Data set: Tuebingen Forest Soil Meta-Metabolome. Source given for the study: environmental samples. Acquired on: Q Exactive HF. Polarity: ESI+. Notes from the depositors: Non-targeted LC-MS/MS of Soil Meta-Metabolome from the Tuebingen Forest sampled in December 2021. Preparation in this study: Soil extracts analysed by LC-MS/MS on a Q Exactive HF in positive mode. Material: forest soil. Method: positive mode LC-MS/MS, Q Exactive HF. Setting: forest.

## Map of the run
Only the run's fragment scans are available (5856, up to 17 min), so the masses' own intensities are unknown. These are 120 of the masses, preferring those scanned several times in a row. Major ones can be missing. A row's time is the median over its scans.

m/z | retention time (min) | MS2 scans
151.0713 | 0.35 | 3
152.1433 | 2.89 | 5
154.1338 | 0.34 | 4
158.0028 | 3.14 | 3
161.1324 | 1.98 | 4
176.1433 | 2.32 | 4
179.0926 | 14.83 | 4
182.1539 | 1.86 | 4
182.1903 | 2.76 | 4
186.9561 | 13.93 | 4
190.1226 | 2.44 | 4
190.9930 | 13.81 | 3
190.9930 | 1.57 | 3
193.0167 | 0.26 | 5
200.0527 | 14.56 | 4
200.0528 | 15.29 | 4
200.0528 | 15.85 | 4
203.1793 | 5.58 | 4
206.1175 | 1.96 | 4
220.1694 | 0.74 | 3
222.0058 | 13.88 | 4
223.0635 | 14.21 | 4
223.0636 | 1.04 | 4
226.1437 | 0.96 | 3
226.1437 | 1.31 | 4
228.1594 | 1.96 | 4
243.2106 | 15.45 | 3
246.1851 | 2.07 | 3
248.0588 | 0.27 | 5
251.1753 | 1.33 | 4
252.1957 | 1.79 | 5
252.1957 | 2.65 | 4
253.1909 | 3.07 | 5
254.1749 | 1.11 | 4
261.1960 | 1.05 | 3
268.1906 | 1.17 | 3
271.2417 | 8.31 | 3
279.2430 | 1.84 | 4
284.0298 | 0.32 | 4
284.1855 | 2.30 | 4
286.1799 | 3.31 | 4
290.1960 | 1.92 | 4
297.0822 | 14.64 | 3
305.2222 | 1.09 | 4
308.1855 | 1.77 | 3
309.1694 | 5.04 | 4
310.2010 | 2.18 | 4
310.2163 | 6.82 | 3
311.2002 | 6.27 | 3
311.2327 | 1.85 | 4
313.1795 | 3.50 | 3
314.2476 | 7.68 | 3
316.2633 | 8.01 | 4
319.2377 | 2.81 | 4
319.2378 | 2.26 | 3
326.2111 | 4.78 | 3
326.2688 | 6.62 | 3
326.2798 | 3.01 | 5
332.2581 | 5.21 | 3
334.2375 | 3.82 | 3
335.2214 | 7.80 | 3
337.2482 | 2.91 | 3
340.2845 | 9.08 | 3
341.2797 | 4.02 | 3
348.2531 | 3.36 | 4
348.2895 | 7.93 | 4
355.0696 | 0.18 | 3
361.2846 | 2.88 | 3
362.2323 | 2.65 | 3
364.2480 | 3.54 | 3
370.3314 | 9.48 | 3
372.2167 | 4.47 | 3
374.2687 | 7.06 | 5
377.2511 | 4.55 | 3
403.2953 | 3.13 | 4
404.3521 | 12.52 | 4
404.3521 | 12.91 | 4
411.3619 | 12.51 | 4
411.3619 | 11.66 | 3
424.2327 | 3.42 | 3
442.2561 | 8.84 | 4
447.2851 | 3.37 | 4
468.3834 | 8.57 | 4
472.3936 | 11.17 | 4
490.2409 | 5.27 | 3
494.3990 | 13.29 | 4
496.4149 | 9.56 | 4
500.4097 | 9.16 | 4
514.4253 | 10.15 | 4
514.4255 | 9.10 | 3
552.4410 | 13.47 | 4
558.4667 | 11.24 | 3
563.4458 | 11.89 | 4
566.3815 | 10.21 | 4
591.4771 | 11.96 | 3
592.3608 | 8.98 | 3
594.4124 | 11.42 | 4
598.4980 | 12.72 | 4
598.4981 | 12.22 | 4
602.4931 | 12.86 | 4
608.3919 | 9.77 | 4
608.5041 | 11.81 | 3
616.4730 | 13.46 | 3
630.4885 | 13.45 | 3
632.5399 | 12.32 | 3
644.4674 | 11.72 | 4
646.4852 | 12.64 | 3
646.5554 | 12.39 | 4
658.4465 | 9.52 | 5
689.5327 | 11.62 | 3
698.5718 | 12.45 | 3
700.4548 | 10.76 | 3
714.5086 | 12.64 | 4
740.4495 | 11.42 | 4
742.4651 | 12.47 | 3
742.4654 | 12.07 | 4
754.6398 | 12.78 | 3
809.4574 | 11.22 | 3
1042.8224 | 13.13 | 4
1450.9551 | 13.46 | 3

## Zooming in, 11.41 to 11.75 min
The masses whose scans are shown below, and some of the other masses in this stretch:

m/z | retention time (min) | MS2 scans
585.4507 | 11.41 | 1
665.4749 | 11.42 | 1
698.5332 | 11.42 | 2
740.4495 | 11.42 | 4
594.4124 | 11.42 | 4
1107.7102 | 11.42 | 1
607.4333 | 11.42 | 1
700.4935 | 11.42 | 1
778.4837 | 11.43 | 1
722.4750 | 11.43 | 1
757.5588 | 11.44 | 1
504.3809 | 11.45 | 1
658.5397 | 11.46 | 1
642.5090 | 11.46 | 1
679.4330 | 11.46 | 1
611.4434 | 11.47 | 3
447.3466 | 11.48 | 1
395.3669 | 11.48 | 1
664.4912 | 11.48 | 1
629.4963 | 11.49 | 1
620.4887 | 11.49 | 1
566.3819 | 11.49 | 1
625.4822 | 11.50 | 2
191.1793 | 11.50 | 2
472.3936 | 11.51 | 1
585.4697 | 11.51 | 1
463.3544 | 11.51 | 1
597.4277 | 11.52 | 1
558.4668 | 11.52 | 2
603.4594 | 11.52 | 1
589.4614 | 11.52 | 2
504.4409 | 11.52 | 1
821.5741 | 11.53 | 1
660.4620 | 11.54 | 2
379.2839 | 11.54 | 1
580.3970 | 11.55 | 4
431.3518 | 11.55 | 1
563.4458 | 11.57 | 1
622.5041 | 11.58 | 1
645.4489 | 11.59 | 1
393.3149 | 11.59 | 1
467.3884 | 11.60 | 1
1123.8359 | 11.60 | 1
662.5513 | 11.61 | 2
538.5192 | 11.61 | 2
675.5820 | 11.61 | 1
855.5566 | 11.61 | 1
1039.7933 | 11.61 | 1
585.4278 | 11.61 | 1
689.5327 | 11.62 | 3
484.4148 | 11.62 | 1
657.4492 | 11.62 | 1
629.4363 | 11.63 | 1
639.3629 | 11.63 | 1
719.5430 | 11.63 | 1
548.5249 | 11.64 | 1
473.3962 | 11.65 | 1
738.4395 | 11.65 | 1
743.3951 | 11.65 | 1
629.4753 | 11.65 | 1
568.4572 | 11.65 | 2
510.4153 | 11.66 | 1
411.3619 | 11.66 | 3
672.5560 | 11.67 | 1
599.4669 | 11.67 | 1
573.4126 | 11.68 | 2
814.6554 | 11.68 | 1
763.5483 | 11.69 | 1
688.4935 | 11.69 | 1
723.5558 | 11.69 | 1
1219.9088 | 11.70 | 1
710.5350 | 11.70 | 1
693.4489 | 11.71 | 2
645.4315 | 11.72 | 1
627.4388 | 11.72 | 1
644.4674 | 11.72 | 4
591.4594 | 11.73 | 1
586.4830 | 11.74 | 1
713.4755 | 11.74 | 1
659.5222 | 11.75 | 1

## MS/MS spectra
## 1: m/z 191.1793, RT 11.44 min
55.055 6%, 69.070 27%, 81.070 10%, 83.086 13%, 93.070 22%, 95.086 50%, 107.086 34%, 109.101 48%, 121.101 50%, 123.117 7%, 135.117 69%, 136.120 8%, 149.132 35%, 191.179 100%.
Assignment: Peaks explained: 109.101 C8H13+, 107.086 C8H11+, 95.086 C7H11+. Composition C14H23+; not identified further.

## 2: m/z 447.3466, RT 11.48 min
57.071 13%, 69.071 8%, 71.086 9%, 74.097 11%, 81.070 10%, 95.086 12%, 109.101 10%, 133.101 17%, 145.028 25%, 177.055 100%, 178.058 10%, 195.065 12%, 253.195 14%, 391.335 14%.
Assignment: Ion formula probably C28H47O4+.

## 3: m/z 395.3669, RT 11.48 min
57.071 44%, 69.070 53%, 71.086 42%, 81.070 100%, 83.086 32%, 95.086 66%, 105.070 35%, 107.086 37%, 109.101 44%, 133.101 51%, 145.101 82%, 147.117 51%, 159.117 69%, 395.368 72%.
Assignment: Ion C29H47+, likely [M+H-2H2O]+ of C29H50O2; structure open.

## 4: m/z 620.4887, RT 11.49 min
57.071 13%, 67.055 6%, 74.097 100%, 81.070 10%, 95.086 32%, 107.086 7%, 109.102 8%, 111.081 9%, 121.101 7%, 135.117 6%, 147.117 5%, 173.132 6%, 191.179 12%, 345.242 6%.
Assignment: Small ions: 111.081 C7H11O+, 109.102 C8H13+, 107.086 C8H11+, 95.086 C7H11+.

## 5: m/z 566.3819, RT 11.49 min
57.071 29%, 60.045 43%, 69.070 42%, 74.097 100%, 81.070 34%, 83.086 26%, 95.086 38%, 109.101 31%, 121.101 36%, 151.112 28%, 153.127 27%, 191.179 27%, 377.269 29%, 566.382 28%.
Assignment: Small ions: 153.127 C10H17O+, 151.112 C10H15O+, 109.101 C8H13+, 95.086 C7H11+, 81.070 C6H9+.

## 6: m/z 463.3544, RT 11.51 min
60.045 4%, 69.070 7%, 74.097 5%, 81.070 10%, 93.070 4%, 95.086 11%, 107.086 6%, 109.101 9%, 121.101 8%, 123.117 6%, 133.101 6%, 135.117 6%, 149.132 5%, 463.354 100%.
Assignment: Assigned product ions: 109.101 C8H13+, 95.086 C7H11+, 81.070 C6H9+, 69.070 C5H9+. Composition C30H48NaO2+; not identified further.

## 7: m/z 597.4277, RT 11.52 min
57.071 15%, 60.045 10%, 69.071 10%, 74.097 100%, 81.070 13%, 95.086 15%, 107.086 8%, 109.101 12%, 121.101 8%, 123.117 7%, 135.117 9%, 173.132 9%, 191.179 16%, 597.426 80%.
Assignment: Small ions: 109.101 C8H13+, 107.086 C8H11+, 95.086 C7H11+, 81.070 C6H9+.

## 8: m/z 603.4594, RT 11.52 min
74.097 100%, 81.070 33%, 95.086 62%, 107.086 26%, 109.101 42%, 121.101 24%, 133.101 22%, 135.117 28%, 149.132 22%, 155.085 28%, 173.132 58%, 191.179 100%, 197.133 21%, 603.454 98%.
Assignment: Small ions: 155.085 C12H11+, 109.101 C8H13+, 107.086 C8H11+, 95.086 C7H11+, 81.070 C6H9+.

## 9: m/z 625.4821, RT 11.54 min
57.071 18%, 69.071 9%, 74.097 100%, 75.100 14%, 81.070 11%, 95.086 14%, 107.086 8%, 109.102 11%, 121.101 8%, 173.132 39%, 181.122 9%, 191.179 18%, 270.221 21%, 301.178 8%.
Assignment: Small ions: 109.102 C8H13+, 107.086 C8H11+, 95.086 C7H11+.

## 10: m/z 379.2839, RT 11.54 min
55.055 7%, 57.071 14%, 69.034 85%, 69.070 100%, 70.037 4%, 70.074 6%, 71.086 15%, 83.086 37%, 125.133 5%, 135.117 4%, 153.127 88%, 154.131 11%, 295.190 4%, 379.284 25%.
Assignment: Ion formula probably C23H39O4+.

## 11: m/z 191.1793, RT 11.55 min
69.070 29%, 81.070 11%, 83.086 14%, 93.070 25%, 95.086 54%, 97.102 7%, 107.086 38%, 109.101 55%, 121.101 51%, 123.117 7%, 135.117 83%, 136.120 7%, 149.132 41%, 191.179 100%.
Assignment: Composition C14H23+; not identified further.

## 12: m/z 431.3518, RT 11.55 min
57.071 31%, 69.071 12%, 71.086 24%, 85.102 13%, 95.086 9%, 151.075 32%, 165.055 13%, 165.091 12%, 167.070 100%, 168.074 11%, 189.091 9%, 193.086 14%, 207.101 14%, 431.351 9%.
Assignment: Composition C28H47O3+; not identified further.

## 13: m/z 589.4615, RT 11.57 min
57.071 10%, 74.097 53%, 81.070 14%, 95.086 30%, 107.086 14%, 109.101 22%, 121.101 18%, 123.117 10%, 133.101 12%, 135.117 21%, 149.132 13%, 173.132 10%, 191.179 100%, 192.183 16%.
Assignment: Composition C40H61O3+; not identified further.

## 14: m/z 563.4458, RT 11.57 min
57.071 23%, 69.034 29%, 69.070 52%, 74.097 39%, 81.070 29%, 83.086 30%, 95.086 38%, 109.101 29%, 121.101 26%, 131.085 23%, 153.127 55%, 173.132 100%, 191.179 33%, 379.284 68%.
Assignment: Small ions: 153.127 C10H17O+, 109.101 C8H13+, 95.086 C7H11+, 83.086 C6H11+, 74.097 C4H12N+.

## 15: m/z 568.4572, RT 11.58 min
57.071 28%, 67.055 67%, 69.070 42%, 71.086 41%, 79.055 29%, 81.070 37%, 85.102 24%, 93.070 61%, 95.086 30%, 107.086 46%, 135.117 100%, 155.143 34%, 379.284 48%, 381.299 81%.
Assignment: triacylglycerol; TG 30:2; C33H58O6; [M+NH4]+.

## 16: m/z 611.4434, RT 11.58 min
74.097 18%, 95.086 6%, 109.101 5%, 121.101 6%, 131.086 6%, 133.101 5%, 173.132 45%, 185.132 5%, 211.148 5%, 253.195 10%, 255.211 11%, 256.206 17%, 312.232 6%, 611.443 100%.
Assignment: Ion C40H60NaO3+, likely [M+Na]+ of C40H60O3; structure open. Another ion of the same compound would help confirm this.

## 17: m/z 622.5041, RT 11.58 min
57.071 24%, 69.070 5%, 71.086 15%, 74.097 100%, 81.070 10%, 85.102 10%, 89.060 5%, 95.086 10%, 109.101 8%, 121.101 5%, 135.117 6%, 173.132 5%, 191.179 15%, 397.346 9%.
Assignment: Fragment formulas: 191.179 C14H23+, 95.086 C7H11+, 85.102 C6H13+, 81.070 C6H9+, 71.086 C5H11+, 57.071 C4H9+. Ion formula probably C37H68NO6+.

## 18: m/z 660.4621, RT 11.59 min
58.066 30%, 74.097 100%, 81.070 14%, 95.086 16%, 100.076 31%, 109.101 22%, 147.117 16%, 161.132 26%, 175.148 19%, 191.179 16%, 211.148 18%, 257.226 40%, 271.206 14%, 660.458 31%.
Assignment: Small ions: 109.101 C8H13+, 100.076 C5H10NO+, 95.086 C7H11+.

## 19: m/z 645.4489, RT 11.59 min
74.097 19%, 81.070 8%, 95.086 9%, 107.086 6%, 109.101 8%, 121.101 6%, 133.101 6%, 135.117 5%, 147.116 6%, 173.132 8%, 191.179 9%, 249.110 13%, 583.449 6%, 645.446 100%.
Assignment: Small ions: 109.101 C8H13+, 107.086 C8H11+, 95.086 C7H11+, 81.070 C6H9+.

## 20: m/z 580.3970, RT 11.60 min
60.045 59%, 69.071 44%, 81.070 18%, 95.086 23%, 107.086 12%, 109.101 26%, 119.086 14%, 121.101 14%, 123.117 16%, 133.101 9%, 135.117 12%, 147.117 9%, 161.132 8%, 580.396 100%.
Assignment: Small ions: 119.086 C9H11+, 109.101 C8H13+, 107.086 C8H11+, 95.086 C7H11+, 81.070 C6H9+.

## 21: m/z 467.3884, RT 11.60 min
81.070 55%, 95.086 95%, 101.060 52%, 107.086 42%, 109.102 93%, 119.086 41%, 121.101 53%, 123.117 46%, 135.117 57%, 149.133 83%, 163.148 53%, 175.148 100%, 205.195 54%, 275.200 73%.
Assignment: Composition C32H51O2+; not identified further.

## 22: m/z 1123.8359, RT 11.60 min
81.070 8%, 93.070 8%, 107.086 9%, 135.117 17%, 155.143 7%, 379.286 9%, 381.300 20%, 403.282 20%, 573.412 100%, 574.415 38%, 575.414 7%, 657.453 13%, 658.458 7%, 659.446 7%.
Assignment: Appears at about the same time as scan 15, and the two masses fit one molecule, C33H58O6, as [M+NH4]+ there and [2M+Na]+ here. That would make the ion C66H116NaO12+.

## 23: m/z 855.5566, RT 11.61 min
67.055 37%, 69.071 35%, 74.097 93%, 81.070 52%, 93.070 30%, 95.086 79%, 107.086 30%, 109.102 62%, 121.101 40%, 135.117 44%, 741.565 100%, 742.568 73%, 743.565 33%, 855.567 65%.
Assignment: Small ions: 109.102 C8H13+, 107.086 C8H11+, 95.086 C7H11+, 93.070 C7H9+, 81.070 C6H9+.

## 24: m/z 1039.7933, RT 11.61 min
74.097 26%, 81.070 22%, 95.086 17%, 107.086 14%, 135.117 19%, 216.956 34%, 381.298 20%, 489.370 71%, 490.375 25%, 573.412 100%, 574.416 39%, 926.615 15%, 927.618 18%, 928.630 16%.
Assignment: Small ions: 107.086 C8H11+, 95.086 C7H11+, 81.070 C6H9+, 74.097 C4H12N+.

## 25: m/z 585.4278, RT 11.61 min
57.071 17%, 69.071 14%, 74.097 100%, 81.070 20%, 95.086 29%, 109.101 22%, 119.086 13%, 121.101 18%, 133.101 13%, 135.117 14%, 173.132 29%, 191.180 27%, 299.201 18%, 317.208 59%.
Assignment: Small ions: 119.086 C9H11+, 109.101 C8H13+, 95.086 C7H11+, 81.070 C6H9+.

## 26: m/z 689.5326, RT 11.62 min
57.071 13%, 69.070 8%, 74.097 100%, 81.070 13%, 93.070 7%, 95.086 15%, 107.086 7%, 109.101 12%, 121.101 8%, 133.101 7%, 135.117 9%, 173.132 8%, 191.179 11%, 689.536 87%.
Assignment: Small ions: 109.101 C8H13+, 107.086 C8H11+, 95.086 C7H11+, 93.070 C7H9+, 81.070 C6H9+.

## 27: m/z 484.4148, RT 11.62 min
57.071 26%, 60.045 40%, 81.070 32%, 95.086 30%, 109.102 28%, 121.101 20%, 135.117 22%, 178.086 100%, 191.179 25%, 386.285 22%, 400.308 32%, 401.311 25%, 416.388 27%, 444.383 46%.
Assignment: Ion formula probably C32H54NO2+. Another ion of the same compound would help confirm this.

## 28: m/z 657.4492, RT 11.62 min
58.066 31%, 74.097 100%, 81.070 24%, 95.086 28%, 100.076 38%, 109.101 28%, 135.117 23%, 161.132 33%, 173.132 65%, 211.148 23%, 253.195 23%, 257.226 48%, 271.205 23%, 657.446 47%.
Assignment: Ion formula probably C41H62NaO5+. Another ion of the same compound would help confirm this.

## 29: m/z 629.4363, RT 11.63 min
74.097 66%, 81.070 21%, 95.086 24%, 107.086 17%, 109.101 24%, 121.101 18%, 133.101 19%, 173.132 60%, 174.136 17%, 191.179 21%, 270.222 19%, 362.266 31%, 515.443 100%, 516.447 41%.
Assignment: Small ions: 109.101 C8H13+, 107.086 C8H11+, 95.086 C7H11+, 81.070 C6H9+.

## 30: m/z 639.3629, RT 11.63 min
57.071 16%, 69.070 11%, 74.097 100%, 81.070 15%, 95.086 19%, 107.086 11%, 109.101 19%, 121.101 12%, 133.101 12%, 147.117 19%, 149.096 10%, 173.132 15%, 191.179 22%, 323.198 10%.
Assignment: Small ions: 149.096 C10H13O+, 109.101 C8H13+, 107.086 C8H11+, 95.086 C7H11+, 81.070 C6H9+.

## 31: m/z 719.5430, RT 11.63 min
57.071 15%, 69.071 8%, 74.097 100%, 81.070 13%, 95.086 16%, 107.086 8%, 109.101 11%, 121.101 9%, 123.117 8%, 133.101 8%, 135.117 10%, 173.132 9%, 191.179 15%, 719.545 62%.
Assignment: Small ions: 109.101 C8H13+, 107.086 C8H11+, 95.086 C7H11+, 81.070 C6H9+.

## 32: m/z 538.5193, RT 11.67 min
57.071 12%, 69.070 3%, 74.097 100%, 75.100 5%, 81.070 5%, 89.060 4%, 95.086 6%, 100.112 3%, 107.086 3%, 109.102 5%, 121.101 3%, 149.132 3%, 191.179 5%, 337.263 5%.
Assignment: Ion formula probably C34H68NO3+.

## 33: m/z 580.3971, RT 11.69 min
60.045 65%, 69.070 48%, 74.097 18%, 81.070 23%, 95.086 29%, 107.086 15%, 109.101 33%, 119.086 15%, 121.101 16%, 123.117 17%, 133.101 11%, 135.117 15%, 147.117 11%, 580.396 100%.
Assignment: Small ions: 119.086 C9H11+, 109.101 C8H13+, 107.086 C8H11+, 95.086 C7H11+, 81.070 C6H9+.

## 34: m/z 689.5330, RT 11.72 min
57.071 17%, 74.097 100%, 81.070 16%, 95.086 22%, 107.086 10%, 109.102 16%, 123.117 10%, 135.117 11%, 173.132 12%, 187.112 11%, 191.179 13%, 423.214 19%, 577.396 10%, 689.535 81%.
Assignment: Small ions: 109.102 C8H13+, 107.086 C8H11+, 95.086 C7H11+, 81.070 C6H9+.

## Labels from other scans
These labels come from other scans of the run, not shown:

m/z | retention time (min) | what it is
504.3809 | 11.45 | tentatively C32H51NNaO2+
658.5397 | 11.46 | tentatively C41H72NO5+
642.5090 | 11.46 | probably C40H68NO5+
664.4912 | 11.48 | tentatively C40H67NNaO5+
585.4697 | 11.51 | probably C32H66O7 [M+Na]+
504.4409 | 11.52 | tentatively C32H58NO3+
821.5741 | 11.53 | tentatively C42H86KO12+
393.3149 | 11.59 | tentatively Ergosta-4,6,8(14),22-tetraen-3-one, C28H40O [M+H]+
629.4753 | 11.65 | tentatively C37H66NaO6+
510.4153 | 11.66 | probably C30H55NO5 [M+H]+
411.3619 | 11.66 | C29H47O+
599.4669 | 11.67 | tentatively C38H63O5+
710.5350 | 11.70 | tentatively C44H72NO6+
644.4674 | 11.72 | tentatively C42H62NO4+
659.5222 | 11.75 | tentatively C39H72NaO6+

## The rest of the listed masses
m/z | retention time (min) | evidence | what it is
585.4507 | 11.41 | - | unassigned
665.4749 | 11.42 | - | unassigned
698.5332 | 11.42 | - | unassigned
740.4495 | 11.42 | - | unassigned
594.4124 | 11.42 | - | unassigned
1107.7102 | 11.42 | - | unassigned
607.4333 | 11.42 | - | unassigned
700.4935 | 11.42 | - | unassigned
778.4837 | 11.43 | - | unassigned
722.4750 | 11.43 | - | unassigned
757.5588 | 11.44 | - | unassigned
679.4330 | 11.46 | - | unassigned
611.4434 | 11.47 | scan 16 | probably C40H60O3 [M+Na]+
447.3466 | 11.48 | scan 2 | tentatively C28H47O4+
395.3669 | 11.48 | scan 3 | probably C29H50O2 [M+H-2H2O]+
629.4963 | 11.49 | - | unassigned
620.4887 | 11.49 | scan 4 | unassigned
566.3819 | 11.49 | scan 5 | unassigned
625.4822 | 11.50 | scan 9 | unassigned
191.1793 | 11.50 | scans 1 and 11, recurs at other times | C14H23+ (perhaps background, or a peak's tail)
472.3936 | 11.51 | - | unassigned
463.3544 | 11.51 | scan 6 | C30H48NaO2+
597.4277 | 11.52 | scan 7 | unassigned
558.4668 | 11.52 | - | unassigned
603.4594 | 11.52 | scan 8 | unassigned
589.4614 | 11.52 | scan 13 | C40H61O3+
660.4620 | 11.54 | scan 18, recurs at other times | unassigned (perhaps background, or a peak's tail)
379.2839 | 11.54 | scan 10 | tentatively C23H39O4+
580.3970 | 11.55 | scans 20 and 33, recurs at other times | unassigned (perhaps background, or a peak's tail)
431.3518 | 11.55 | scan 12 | C28H47O3+
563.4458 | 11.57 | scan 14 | unassigned
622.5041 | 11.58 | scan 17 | tentatively C37H68NO6+
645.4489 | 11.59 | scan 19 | unassigned
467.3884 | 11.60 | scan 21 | C32H51O2+
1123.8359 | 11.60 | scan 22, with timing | probably [2M+Na]+ of the molecule that gives 568.4572 (TG 30:2)
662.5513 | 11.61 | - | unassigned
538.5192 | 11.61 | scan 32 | tentatively C34H68NO3+
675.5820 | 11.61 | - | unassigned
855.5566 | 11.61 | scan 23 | unassigned
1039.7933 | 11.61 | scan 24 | unassigned
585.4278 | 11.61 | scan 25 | unassigned
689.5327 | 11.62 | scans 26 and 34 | unassigned
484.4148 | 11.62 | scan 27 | tentatively C32H54NO2+
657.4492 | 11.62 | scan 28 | tentatively C41H62NaO5+
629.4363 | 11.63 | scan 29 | unassigned
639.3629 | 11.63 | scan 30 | unassigned
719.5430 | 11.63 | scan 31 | unassigned
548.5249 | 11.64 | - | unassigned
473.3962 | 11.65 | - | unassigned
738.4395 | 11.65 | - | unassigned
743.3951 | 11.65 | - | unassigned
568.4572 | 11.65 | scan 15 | TG 30:2, C33H58O6 [M+NH4]+
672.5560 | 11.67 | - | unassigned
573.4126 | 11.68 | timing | probably [M+Na]+ of the molecule that gives 568.4572 (TG 30:2)
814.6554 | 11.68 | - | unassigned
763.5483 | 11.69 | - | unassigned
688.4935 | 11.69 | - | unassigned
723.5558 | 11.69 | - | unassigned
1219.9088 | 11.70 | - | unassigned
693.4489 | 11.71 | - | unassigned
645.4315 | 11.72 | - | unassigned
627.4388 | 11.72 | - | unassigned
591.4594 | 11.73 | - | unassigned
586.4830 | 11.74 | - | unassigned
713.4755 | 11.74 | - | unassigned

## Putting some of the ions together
- At 11.65 min, 3 masses probably come from one molecule, TG 30:2 (C33H58O6): 568.4572 [M+NH4]+, 573.4126 [M+Na]+ and 1123.8359 [2M+Na]+.